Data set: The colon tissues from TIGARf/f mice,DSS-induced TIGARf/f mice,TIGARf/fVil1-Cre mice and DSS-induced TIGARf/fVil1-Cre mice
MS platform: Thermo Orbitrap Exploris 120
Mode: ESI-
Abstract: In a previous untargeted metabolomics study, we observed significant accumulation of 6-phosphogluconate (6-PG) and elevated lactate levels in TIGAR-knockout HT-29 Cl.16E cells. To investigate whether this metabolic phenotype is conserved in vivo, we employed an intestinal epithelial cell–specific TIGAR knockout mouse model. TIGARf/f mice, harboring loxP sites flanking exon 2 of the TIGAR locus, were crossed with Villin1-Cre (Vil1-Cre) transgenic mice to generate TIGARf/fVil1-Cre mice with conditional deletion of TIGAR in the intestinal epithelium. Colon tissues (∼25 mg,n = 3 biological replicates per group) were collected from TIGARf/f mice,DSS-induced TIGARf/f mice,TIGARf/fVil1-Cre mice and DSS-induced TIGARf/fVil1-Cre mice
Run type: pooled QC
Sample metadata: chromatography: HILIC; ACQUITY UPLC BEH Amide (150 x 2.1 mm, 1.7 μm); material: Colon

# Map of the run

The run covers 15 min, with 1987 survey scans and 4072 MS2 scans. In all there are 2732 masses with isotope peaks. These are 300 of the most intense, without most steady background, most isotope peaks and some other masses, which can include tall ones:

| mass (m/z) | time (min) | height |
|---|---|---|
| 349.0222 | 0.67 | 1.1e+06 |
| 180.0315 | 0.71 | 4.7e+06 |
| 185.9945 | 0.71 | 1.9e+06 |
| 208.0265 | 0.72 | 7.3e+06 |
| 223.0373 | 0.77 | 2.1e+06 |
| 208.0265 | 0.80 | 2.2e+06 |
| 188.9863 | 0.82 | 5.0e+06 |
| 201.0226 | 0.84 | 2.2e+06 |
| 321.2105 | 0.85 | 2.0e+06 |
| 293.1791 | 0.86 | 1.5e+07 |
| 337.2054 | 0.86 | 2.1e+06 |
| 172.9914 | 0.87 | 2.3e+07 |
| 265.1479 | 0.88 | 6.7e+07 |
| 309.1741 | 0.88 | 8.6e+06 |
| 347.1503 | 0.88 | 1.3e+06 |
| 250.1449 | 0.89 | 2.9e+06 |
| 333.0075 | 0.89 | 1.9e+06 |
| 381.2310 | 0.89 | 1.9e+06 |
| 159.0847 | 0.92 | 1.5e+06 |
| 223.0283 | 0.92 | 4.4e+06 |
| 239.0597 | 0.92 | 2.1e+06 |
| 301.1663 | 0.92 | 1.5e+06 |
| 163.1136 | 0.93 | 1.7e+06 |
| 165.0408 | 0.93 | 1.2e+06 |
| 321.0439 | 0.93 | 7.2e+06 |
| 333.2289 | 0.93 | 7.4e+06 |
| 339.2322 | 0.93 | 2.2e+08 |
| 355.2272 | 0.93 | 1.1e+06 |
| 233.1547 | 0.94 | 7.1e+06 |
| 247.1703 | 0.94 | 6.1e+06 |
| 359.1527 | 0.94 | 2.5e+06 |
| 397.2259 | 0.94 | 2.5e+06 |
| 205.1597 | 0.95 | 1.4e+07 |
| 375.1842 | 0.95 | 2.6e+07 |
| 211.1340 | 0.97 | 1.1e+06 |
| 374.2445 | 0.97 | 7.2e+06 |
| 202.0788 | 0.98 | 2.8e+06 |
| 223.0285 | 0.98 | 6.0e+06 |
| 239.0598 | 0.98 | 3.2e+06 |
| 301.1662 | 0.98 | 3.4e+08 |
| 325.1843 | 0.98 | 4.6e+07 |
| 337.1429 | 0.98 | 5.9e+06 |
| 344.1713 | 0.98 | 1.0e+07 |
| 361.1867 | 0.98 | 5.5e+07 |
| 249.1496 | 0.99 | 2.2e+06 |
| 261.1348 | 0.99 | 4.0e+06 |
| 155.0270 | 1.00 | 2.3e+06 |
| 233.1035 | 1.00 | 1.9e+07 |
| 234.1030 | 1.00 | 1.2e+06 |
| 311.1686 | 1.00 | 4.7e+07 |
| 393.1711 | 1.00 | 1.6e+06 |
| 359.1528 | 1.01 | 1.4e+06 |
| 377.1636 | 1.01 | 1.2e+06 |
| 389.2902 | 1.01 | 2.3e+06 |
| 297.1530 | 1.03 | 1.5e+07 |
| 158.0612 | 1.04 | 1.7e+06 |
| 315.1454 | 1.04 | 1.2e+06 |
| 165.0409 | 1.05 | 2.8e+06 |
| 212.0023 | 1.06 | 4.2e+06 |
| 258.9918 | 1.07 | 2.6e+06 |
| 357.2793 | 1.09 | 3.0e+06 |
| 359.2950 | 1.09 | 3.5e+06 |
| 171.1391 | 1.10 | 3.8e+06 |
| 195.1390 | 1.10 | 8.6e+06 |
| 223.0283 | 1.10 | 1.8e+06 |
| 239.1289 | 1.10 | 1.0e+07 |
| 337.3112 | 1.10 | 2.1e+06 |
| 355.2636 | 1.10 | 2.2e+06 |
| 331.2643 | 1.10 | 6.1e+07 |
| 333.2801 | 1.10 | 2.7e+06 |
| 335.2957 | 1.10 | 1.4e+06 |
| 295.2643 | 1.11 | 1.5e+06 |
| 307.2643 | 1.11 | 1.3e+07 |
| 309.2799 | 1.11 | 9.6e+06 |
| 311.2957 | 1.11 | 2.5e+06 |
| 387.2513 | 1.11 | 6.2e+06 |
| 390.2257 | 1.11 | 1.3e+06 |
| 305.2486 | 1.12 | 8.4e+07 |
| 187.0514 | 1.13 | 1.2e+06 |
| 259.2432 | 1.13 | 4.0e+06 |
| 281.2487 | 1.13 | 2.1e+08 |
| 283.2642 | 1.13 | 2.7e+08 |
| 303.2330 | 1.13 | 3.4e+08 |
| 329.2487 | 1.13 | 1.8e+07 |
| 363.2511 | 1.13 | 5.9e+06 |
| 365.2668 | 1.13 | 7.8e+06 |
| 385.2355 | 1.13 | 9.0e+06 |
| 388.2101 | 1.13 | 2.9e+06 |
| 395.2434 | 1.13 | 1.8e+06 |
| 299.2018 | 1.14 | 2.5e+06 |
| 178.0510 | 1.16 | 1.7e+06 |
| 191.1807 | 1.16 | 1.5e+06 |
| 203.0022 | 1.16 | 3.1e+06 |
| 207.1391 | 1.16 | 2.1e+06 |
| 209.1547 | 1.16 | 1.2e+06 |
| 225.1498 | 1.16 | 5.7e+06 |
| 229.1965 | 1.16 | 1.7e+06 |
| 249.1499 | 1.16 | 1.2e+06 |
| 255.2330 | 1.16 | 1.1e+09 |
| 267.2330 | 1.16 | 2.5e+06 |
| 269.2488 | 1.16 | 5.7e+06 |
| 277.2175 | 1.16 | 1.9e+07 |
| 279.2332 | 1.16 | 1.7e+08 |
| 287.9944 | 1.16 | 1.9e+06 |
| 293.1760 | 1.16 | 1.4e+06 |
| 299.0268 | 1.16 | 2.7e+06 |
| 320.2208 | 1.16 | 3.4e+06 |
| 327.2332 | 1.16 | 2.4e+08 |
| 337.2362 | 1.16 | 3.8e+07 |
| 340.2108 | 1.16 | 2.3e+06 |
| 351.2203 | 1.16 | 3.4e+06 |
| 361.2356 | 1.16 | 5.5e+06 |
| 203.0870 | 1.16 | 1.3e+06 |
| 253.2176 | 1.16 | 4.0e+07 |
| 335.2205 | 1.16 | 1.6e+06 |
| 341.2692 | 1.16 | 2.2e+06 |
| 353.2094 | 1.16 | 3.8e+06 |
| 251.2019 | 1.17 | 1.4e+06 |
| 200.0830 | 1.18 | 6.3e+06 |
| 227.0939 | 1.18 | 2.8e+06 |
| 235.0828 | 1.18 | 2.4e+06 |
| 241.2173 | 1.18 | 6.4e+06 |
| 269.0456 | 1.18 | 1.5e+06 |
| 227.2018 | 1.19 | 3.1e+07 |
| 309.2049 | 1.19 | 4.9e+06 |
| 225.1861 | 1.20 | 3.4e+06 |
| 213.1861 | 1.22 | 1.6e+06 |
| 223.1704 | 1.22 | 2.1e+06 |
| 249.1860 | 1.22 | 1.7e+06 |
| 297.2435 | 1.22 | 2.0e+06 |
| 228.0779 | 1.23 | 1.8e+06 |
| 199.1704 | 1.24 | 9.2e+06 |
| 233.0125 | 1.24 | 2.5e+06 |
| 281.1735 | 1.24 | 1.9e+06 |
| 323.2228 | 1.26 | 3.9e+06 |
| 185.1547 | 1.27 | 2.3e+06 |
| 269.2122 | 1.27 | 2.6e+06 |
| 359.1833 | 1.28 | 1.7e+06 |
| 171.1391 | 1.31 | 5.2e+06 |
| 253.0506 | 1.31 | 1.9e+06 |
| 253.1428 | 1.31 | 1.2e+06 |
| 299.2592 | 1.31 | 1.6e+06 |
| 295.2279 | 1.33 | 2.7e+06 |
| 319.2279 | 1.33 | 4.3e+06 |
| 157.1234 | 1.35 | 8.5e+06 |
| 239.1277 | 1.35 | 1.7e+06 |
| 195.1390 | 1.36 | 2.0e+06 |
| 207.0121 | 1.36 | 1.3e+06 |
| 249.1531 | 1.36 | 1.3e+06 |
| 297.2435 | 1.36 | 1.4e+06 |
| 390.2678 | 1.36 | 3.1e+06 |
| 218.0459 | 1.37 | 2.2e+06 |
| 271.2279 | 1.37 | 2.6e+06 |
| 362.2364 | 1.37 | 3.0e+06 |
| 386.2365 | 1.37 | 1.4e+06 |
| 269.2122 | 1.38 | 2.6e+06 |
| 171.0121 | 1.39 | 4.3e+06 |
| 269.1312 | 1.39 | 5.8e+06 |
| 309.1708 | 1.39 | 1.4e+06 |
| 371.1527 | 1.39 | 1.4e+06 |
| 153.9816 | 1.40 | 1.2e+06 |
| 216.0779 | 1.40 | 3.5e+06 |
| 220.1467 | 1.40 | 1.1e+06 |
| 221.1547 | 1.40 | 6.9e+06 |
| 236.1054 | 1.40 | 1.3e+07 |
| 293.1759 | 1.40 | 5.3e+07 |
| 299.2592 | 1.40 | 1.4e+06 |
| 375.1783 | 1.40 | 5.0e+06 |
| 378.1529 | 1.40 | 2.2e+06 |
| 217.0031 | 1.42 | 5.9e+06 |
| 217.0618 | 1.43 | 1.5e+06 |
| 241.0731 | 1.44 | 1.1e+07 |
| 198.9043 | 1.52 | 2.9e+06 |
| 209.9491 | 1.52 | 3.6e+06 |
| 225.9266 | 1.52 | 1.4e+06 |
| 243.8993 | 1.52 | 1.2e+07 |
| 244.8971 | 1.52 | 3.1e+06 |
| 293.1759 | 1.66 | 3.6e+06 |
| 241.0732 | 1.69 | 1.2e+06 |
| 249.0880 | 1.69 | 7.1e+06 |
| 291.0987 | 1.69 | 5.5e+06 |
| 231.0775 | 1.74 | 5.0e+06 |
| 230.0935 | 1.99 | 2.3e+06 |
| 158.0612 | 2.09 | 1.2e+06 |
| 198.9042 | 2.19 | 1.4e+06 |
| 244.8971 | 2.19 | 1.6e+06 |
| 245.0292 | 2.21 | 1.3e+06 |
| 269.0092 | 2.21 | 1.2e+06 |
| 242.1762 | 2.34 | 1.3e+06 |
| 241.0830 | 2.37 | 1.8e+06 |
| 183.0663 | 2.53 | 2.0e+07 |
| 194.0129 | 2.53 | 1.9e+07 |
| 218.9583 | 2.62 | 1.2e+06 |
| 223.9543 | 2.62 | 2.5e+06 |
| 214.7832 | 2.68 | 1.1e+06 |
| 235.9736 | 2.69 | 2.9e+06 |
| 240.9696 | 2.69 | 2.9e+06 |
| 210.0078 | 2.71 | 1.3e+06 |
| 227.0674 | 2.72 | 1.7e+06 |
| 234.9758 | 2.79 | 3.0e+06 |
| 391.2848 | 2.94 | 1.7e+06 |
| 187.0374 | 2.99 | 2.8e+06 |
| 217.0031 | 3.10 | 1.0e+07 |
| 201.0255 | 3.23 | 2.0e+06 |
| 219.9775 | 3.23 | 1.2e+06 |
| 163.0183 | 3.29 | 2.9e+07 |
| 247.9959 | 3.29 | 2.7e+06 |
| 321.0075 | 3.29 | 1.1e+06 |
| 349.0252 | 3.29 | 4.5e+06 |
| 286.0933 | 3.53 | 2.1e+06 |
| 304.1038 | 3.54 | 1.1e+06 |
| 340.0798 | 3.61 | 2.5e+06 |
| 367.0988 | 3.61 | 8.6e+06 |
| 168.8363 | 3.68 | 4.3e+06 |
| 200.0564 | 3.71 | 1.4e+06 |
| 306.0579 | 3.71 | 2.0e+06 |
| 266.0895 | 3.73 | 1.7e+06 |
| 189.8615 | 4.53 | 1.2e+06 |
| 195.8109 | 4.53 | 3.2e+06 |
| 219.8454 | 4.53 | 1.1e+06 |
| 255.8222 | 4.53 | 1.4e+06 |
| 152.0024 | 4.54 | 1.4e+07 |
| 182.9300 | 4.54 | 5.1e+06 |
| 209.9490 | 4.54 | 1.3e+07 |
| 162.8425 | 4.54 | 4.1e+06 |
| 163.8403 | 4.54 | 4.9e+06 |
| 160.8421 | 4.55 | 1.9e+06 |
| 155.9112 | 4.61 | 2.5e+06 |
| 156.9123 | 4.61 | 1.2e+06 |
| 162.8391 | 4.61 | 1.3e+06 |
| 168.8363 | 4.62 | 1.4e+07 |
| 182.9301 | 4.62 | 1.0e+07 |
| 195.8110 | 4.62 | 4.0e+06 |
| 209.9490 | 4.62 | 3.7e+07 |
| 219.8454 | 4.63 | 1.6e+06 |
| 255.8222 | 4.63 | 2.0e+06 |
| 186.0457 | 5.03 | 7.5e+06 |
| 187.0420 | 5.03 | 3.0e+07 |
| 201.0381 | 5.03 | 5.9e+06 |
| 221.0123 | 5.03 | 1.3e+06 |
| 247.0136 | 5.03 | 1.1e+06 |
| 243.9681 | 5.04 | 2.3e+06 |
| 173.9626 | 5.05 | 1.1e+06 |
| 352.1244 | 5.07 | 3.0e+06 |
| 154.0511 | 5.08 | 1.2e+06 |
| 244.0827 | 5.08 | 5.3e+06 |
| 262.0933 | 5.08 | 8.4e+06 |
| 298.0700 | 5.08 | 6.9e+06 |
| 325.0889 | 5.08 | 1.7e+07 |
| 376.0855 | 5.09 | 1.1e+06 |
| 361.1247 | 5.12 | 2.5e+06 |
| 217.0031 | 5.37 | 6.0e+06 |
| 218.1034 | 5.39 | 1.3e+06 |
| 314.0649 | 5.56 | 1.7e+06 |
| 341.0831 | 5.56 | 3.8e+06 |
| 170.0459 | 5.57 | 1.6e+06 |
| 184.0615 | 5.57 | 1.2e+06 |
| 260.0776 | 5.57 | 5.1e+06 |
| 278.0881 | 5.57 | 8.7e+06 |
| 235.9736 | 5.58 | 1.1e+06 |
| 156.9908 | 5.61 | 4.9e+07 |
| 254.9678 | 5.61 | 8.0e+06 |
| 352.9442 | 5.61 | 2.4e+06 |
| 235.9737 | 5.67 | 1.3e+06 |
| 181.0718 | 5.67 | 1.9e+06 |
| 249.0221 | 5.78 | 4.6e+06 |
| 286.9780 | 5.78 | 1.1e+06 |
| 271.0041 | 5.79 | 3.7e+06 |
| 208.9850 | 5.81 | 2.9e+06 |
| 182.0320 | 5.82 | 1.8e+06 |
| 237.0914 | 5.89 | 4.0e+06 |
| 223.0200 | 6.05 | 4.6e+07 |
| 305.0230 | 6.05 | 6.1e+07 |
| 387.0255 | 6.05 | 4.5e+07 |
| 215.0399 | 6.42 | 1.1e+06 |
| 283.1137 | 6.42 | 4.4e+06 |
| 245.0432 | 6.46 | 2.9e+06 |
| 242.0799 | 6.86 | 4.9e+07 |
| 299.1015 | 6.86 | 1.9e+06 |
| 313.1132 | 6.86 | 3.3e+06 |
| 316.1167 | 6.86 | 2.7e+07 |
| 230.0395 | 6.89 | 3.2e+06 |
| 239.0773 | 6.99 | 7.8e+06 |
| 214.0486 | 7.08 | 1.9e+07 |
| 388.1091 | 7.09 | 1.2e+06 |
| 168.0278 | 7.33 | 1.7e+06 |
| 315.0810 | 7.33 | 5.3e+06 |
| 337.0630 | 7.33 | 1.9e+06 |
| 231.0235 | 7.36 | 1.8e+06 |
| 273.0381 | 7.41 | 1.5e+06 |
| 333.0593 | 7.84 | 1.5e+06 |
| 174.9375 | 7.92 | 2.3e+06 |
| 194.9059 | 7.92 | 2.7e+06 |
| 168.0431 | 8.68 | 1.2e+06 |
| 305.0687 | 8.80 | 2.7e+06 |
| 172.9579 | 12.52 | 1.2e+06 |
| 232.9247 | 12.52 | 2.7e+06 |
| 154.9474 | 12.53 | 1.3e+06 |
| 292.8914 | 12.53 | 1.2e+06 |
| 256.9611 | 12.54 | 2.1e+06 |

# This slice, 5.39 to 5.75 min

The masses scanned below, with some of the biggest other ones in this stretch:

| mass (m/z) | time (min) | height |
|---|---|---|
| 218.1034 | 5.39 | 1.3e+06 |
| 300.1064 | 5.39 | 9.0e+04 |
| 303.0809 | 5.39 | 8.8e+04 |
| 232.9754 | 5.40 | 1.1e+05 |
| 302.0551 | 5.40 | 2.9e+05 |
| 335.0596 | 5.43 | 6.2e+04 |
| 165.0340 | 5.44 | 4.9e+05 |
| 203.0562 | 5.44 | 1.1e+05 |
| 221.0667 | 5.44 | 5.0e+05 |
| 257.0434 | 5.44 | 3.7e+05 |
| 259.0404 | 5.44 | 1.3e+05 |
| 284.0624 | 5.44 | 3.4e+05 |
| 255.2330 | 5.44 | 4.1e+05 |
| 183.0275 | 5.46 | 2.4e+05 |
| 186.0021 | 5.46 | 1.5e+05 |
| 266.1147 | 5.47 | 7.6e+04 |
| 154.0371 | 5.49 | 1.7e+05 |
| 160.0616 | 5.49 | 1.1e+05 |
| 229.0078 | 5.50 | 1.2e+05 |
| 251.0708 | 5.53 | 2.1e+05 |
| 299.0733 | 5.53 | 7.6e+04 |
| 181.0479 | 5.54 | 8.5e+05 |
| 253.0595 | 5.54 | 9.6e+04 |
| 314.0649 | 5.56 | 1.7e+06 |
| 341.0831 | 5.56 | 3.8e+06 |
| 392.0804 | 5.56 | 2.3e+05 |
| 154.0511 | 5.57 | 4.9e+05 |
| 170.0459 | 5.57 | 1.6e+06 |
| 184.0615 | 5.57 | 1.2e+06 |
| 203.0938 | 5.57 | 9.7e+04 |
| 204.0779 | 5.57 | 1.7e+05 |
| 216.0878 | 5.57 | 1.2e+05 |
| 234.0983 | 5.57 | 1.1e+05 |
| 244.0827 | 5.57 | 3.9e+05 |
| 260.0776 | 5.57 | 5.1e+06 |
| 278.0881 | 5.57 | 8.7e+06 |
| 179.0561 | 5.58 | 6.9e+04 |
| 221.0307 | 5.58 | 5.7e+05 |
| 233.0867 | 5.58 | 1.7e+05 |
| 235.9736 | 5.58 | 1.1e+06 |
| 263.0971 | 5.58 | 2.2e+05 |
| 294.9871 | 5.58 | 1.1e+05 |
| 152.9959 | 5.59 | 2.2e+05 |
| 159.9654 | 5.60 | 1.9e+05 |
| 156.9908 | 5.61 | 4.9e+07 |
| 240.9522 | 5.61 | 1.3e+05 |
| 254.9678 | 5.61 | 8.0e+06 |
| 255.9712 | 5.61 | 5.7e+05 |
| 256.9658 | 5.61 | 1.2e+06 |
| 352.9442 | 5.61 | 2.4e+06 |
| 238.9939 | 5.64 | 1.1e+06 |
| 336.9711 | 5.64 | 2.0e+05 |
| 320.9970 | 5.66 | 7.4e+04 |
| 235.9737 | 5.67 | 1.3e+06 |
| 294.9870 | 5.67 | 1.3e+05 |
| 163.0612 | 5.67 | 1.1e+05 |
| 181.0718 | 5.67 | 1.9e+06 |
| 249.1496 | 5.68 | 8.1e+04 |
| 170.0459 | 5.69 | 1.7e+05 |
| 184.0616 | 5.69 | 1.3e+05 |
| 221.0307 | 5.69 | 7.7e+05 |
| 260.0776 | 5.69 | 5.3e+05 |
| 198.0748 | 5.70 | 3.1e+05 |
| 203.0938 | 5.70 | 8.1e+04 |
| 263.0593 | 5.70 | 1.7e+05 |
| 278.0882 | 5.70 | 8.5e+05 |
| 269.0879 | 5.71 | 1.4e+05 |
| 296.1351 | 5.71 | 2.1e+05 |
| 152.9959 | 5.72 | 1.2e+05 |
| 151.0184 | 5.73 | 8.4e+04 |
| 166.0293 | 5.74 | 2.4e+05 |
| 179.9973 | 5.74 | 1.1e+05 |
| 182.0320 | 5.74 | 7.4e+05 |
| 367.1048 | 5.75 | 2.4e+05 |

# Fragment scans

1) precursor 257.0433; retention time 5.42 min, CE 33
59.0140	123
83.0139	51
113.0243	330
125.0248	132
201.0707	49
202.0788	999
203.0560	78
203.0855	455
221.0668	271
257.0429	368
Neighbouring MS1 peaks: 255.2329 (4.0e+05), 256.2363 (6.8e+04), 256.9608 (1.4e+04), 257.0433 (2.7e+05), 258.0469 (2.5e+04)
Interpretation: Losses from the precursor: HCl to 221.0668. Low-mass fragments fit 125.0248 C6H5O3-, 113.0243 C5H5O3-, 83.0139 C4H3O2-, 59.0140 C2H3O2-. Commonly read as 113.0243 (hexuronic acid or hexose fragment), though other structures fit.

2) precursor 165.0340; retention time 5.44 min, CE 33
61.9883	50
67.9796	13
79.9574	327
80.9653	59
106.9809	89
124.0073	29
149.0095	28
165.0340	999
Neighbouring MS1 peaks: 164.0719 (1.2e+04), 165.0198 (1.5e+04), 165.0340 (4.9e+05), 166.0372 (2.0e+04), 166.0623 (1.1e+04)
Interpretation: The ion is C4H9N2O3S-. Class: Organic sulfonic acids and derivatives.
Peaks:
  165.0340 C4H9N2O3S- precursor
  124.0073 C2H6NO3S-
  106.9809 C2H3O3S-
  80.9653 HO3S-

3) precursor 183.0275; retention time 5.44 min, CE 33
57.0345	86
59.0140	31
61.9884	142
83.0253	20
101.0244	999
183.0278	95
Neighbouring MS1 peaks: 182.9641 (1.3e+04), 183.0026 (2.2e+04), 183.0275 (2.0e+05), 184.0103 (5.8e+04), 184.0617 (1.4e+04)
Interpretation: Low-mass fragments fit 101.0244 C4H5O3-, 57.0345 C3H5O-.

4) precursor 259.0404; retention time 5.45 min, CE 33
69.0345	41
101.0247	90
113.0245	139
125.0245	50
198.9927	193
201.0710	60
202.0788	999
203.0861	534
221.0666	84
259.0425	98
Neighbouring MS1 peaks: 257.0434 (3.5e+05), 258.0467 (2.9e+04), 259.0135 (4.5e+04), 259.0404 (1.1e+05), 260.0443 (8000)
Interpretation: Low-mass fragments fit 113.0245 C5H5O3-, 101.0247 C4H5O3-.

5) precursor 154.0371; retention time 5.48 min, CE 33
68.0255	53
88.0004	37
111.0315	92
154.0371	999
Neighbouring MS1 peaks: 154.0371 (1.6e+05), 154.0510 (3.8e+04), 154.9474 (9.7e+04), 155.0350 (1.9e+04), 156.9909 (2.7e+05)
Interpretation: C4H4N5O2-; most likely C4H5N5O2 as [M-H]-. No structure assigned.
Ranked candidates for C4H5N5O2 [M-H]-:
  2,4-diamino-5-nitroso-1H-pyrimidin-6-one, Nc1nc(N)c(N=O)c(=O)[nH]1 (0.35)
  something else (0.65)

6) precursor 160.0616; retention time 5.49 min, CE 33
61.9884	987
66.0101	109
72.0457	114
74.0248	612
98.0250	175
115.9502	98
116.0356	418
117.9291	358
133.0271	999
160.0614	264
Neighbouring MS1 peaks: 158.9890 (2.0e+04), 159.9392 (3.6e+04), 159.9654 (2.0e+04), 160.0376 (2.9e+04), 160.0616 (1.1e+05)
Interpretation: The ion is C6H10NO4-. Class: Carboxylic acids and derivatives. The spectrum may be mixed.
Peaks:
  160.0614 C6H10NO4- precursor
  116.0356 C4H6NO3-
  98.0250 C4H4NO2-
  74.0248 C2H4NO2-
  72.0457 C3H6NO-

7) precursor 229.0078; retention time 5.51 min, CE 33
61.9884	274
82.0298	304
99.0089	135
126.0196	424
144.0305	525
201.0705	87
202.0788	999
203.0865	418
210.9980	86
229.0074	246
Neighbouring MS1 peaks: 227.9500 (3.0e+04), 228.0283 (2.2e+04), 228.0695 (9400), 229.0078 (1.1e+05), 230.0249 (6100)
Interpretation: No annotation.

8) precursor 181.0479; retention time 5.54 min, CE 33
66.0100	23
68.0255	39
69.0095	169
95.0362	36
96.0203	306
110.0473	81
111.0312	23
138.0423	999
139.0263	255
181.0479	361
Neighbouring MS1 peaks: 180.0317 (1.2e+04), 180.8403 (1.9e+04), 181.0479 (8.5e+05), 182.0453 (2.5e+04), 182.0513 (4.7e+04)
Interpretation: C5H5N6O2-; most likely C5H6N6O2 as [M-H]-. No structure assigned.
Peaks:
  181.0479 C5H5N6O2- precursor
  139.0263 C4H3N4O2-
  96.0203 C3H2N3O-
  69.0095 C2HN2O-
Ranked candidates for C5H6N6O2 [M-H]-:
  NC1=NC2(N=C(N)NC2=O)C(=O)N1 (in silico) (0.06)
  2,6-diamino-5-hydroxy-7H-purin-8-one, NC1=NC2=NC(=O)NC2(O)C(N)=N1 (0.04)
  something else (0.90)

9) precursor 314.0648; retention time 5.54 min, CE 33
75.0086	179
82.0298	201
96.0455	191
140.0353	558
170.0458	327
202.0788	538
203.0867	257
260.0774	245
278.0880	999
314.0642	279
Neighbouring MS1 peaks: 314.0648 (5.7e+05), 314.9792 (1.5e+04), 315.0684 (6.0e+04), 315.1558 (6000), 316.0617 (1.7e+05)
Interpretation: C10H17ClNO8-; most likely C10H17NO8 as [M+Cl]-. No structure assigned. Another ion of the same compound would help confirm this.
Peaks:
  314.0642 C10H17ClNO8- precursor
  278.0880 C10H16NO8-
  260.0774 C10H14NO7-
  170.0458 C7H8NO4-
  140.0353 C6H6NO3-
  96.0455 C5H6NO-
  82.0298 C4H4NO-
  75.0086 C2H3O3-

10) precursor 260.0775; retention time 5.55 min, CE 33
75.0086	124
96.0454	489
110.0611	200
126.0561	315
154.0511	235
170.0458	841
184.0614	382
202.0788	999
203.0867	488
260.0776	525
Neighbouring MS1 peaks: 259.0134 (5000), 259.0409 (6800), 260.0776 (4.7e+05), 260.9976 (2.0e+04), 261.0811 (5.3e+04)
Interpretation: Elutes with scan 9, and the two masses fit one molecule, C10H17NO8, as [M+Cl]- there and [M-H-H2O]- here. So this ion is probably C10H14NO7-.
Peaks:
  260.0776 C10H14NO7- precursor
  184.0614 C8H10NO4-
  170.0458 C7H8NO4-
  154.0511 C7H8NO3-
  126.0561 C6H8NO2-
  110.0611 C6H8NO-
  96.0454 C5H6NO-
  75.0086 C2H3O3-

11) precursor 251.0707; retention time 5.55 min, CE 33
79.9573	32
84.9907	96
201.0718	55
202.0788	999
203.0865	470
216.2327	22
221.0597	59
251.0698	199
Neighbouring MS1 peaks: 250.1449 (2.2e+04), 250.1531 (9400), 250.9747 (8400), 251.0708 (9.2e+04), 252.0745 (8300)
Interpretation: Ranked ion formulas (unconfirmed): C16H11O3-, score 0.14.

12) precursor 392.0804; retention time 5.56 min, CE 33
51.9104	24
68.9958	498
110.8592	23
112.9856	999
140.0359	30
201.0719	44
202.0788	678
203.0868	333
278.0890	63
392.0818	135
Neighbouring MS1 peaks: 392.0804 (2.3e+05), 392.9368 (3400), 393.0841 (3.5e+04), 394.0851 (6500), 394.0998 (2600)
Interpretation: Comes out with scan 9, and the two masses fit one molecule, C10H17NO8, as [M+Cl]- there and [M+CF3COO]- here. The ion is then C12H17F3NO10-.
Peaks:
  392.0818 C12H17F3NO10- precursor
  112.9856 C2F3O2-
  68.9958 CF3-

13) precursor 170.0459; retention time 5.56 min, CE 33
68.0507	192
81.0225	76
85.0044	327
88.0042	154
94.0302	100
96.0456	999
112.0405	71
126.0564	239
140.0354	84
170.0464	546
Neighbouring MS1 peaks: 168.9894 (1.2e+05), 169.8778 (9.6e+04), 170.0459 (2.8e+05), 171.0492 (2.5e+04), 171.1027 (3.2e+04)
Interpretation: Comes out with scan 9, which has this ion among its fragments, so it may be a piece formed before the scan. Without that clue: The ion is C7H8NO4-.
Peaks:
  170.0464 C7H8NO4- precursor
  140.0354 C6H6NO3-
  126.0564 C6H8NO2-
  112.0405 C5H6NO2-
  96.0456 C5H6NO-
  94.0302 C5H4NO-
  88.0042 C2H2NO3-
  68.0507 C4H6N-

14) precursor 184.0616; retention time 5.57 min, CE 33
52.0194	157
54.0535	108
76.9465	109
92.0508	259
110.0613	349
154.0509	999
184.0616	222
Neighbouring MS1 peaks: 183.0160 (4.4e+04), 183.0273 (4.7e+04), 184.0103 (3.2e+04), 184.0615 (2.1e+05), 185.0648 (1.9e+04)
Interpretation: The ion is C8H10NO4-.
Peaks:
  184.0616 C8H10NO4- precursor
  154.0509 C7H8NO3-
  110.0613 C6H8NO-
  92.0508 C6H6N-
  52.0194 C3H2N-

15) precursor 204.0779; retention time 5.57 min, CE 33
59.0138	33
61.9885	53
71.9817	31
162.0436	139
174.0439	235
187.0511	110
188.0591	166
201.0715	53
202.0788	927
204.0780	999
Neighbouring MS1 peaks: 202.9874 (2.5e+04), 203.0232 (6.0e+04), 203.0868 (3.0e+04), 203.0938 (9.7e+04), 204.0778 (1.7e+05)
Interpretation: Ion formula probably C10H10N3O2-.

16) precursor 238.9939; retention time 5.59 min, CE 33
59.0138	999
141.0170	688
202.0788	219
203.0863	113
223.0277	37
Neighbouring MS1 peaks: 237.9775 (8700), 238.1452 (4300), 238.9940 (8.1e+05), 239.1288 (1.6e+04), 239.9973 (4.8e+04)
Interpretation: Likely salt cluster ion: C4H9O8PNa-.

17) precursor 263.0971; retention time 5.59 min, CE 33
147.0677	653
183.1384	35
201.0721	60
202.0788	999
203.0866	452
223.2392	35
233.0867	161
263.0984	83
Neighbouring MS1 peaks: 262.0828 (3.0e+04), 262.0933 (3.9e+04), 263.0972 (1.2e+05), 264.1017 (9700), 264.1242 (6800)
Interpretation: Losses from the precursor: CH2O to 233.0867. Low-mass fragments fit 147.0677 C7H7N4-.

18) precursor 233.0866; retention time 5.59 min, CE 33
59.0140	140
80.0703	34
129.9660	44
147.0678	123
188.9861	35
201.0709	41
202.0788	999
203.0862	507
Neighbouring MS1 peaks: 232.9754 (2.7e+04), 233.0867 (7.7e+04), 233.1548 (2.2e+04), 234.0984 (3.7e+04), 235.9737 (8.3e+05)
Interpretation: Low-mass fragments fit 147.0678 C7H7N4-, 59.0140 C2H3O2-.

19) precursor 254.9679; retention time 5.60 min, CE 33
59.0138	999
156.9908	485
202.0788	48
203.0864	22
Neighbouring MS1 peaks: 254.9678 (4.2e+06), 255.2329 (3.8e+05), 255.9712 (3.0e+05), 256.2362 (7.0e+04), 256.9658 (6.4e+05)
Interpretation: Likely salt cluster ion: C4H9O8PK-. A better scan would help confirm this.

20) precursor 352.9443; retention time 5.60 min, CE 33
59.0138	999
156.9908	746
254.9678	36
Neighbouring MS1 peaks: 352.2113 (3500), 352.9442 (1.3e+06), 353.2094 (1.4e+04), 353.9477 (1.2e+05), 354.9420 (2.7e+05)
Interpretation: Likely salt cluster ion: C6H12O10PK2-.

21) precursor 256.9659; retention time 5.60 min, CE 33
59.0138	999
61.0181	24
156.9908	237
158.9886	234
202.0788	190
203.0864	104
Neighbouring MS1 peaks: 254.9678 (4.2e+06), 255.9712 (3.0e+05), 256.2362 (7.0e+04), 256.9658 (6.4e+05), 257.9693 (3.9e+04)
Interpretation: Losses from the precursor: H3PO4 to 158.9886.

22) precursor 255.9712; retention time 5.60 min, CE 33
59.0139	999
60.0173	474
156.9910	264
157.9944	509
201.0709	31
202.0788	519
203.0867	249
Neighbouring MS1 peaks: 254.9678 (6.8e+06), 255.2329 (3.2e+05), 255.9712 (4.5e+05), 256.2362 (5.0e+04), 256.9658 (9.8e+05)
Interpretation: Losses from the precursor: H3PO4 to 157.9944.

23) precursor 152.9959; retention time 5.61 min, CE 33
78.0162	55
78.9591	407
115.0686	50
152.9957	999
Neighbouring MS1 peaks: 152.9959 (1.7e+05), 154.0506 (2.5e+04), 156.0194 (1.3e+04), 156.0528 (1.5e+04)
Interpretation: Ion formula probably C3H6O5P-.
Peaks:
  152.9957 C3H6O5P- precursor
  78.9591 O3P-

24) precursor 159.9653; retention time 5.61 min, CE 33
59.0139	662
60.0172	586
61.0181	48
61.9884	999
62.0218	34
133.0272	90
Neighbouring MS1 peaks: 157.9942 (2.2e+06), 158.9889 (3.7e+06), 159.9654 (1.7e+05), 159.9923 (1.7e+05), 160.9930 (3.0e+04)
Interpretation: Likely salt cluster ion: C2H3NO5K-. The spectrum may be mixed.

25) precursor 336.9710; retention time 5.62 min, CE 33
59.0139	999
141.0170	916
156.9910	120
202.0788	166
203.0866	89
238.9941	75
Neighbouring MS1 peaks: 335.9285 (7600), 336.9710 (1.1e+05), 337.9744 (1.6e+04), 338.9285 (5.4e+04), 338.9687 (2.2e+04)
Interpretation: Likely salt cluster ion: C8H12O8NaK2-.

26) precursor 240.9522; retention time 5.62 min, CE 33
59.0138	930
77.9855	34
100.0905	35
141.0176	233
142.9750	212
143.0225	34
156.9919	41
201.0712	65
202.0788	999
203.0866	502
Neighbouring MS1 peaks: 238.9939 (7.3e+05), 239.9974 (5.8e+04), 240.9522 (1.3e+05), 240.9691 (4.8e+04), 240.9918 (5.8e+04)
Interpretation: Losses from the precursor: H3PO4 to 142.9750.

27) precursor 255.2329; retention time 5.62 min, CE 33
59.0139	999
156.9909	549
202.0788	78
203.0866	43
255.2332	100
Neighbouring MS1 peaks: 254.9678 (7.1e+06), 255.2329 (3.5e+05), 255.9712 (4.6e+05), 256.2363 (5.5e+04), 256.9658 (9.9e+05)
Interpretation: C16H31O2-; most likely C16H32O2 as [M-H]-. No structure assigned. The spectrum may be mixed.
Peaks:
  255.2332 C16H31O2- precursor
  59.0139 C2H3O2-
Ranked candidates for C16H32O2 [M-H]-:
  Tetradecyl acetate, CCCCCCCCCCCCCCOC(C)=O (0.15)
  something else (0.85)

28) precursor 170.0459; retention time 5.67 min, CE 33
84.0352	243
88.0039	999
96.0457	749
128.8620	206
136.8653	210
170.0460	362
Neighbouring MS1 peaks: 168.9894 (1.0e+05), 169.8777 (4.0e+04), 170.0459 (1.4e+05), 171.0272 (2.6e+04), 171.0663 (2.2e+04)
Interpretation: The ion is C7H8NO4-.
Peaks:
  170.0460 C7H8NO4- precursor
  96.0457 C5H6NO-
  88.0039 C2H2NO3-
Ranked candidates for C7H9NO4 [M-H]-:
  2-((N-methylformamido)methylene)-5-hydroxybutanolactone, CN(C=O)C=C1CC(O)OC1=O (0.07)
  2-[2-(2-hydroxyethyl)-1,3-oxazol-4-yl]acetic acid, O=C(O)Cc1coc(CCO)n1 (0.03)
  something else (0.90)

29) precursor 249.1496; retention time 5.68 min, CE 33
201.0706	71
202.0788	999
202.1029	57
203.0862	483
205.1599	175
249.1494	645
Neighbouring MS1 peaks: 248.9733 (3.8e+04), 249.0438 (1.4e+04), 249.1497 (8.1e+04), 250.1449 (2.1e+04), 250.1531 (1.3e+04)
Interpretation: C15H21O3-; most likely C15H22O3 as [M-H]-. No structure assigned. Some main peaks are unassigned, so the spectrum may be mixed.

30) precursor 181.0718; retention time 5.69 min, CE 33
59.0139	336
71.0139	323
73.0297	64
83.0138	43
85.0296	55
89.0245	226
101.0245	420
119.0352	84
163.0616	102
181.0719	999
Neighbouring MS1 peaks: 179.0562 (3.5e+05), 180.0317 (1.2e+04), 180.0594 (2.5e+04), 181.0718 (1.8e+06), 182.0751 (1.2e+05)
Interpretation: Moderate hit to Mannitol, OCC(O)C(O)C(O)C(O)CO; C6H14O6 as [M-H]-. The formula is firmer than the structure.
Peaks:
  181.0719 C6H13O6- precursor
  163.0616 C6H11O5-
  119.0352 C4H7O4-
  101.0245 C4H5O3-
  89.0245 C3H5O3-
  85.0296 C4H5O2-
  83.0138 C4H3O2-
  73.0297 C3H5O2-
  71.0139 C3H3O2-
  59.0139 C2H3O2-

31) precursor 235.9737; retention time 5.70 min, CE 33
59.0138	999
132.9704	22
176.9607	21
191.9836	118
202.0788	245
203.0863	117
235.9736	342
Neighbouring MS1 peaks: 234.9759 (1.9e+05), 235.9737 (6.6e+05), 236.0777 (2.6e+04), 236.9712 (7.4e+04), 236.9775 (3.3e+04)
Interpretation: Losses from the precursor: CO2 to 191.9836.

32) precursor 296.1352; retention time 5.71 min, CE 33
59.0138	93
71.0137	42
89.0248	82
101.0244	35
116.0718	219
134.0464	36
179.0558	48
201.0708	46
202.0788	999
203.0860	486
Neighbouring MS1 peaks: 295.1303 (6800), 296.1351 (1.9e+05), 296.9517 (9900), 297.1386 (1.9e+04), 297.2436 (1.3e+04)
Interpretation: Losses from the precursor: C6H12O6 to 116.0718. Low-mass fragments fit 116.0718 C5H10NO2-, 89.0248 C3H5O3-, 59.0138 C2H3O2-.

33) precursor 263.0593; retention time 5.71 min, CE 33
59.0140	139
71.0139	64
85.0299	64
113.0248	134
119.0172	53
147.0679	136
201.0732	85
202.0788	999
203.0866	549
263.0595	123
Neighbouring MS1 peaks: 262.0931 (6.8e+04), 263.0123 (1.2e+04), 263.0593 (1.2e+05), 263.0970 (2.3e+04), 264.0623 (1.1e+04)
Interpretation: Low-mass fragments fit 147.0679 C7H7N4-, 113.0248 C5H5O3-, 85.0299 C4H5O2-, 71.0139 C3H3O2-, 59.0140 C2H3O2-.

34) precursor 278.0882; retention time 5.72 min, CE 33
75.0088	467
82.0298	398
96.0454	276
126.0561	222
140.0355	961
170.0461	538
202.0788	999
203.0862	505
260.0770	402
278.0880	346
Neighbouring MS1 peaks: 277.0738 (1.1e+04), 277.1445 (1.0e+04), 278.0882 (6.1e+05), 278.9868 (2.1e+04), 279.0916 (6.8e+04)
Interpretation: C10H16NO8-; most likely C10H17NO8 as [M-H]-. No structure assigned.
Peaks:
  278.0880 C10H16NO8- precursor
  260.0770 C10H14NO7-
  170.0461 C7H8NO4-
  140.0355 C6H6NO3-
  126.0561 C6H8NO2-
  96.0454 C5H6NO-
  82.0298 C4H4NO-
  75.0088 C2H3O3-

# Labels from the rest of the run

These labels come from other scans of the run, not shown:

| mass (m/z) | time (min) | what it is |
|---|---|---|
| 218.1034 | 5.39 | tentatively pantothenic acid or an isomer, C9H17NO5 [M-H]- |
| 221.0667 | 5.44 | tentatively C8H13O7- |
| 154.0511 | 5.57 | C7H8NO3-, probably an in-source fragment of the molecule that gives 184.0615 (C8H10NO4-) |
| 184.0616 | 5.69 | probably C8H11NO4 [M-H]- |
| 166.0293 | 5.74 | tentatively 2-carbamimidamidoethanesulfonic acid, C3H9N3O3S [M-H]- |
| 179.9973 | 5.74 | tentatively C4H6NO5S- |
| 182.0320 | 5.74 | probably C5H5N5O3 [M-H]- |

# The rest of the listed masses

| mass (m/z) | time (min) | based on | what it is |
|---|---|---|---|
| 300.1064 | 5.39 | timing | probably [M-H+CH3COONa]- of the molecule that gives 218.1034 (tentatively pantothenic acid or an isomer) |
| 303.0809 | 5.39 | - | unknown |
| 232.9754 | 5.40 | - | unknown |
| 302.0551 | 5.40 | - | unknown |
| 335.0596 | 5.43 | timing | probably [M+CF3COO]- of the molecule that gives 221.0667 (tentatively C8H14O7) |
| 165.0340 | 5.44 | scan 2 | C4H9N2O3S- |
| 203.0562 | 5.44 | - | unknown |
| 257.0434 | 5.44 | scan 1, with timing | probably [M+Cl]- of the molecule that gives 221.0667 (tentatively C8H14O7) |
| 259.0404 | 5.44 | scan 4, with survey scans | probably an isotope peak of 257.0434 |
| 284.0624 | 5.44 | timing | probably [M+NO3]- of the molecule that gives 221.0667 (tentatively C8H14O7) |
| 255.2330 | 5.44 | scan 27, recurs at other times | probably C16H32O2 [M-H]- (the spectrum may be mixed) (perhaps background, or a peak's tail) |
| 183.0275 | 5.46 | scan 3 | unknown |
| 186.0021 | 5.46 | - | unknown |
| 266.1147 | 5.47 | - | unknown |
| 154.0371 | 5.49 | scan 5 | probably C4H5N5O2 [M-H]- |
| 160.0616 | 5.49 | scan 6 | C6H10NO4- (the spectrum may be mixed) |
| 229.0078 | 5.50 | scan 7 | unknown |
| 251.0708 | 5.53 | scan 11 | unknown |
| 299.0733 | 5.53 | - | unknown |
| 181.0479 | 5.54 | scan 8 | probably C5H6N6O2 [M-H]- |
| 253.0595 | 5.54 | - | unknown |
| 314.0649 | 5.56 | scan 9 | probably C10H17NO8 [M+Cl]- |
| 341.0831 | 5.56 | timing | probably [M+NO3]- of the molecule that gives 314.0649 (C10H17NO8) |
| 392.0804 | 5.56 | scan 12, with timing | probably [M+CF3COO]- of the molecule that gives 314.0649 (C10H17NO8) |
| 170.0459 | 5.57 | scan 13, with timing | C7H8NO4-, probably an in-source fragment of the molecule that gives 314.0649 (C10H17NO8) |
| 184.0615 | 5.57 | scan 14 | C8H10NO4- |
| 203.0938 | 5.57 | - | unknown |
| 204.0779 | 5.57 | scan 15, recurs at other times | tentatively C10H10N3O2- (perhaps background, or a peak's tail) |
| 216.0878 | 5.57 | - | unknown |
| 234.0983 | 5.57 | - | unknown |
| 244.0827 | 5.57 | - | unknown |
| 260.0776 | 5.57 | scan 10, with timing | probably [M-H-H2O]- of the molecule that gives 314.0649 (C10H17NO8) |
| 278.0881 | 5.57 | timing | probably [M-H]- of the molecule that gives 314.0649 (C10H17NO8) |
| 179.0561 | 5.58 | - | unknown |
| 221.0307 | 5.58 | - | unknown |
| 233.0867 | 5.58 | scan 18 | unknown |
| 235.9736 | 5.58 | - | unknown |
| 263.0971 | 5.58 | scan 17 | unknown |
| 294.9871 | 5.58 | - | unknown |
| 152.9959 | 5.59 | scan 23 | tentatively C3H6O5P- |
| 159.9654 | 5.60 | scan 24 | probably a salt cluster ion |
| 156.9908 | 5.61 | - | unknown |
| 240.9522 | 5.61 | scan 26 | unknown |
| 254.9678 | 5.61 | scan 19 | probably a salt cluster ion |
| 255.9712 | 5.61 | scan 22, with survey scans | probably an isotope peak of 254.9678 |
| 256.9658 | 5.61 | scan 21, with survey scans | probably an isotope peak of 254.9678 |
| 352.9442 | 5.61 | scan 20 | probably a salt cluster ion |
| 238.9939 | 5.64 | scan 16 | probably a salt cluster ion |
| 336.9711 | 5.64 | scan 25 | probably a salt cluster ion |
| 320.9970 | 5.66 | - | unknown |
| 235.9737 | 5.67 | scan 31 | unknown |
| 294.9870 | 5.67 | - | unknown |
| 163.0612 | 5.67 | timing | probably [M-H-H2O]- of the molecule that gives 181.0718 (tentatively Mannitol or an isomer) |
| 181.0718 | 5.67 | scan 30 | tentatively Mannitol or an isomer, C6H14O6 [M-H]- |
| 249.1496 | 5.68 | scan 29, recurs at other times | probably C15H22O3 [M-H]- (the spectrum may be mixed) (perhaps background, or a peak's tail) |
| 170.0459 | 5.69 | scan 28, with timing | C7H8NO4-, probably an in-source fragment of the molecule that gives 278.0882 (C10H17NO8) |
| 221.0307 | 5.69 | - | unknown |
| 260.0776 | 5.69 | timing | probably [M-H-H2O]- of the molecule that gives 278.0882 (C10H17NO8) |
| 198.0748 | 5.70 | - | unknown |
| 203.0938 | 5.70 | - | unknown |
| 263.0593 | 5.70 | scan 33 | unknown |
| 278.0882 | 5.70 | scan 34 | probably C10H17NO8 [M-H]- |
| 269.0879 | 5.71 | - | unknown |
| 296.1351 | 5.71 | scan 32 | unknown |
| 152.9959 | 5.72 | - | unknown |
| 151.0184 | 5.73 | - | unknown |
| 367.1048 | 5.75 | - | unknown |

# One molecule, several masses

- At 5.39 min, 2 masses probably come from one molecule, tentatively pantothenic acid or an isomer (C9H17NO5): 218.1034 [M-H]- and 300.1064 [M-H+CH3COONa]-.
- At 5.44 min, 4 masses probably come from one molecule, C8H14O7: 221.0667 [M-H]-, 257.0434 [M+Cl]-, 284.0624 [M+NO3]- and 335.0596 [M+CF3COO]-.
- At 5.56 min, 6 masses probably come from one molecule, C10H17NO8: 314.0649 [M+Cl]-, 278.0881 [M-H]-, 341.0831 [M+NO3]-, 392.0804 [M+CF3COO]-, 260.0776 [M-H-H2O]- and 170.0459 fragment.
- At 5.67 min, 2 masses probably come from one molecule, tentatively Mannitol or an isomer (C6H14O6): 181.0718 [M-H]- and 163.0612 [M-H-H2O]-.
- At 5.70 min, 3 masses probably come from one molecule, C10H17NO8: 278.0882 [M-H]-, 260.0776 [M-H-H2O]- and 170.0459 fragment.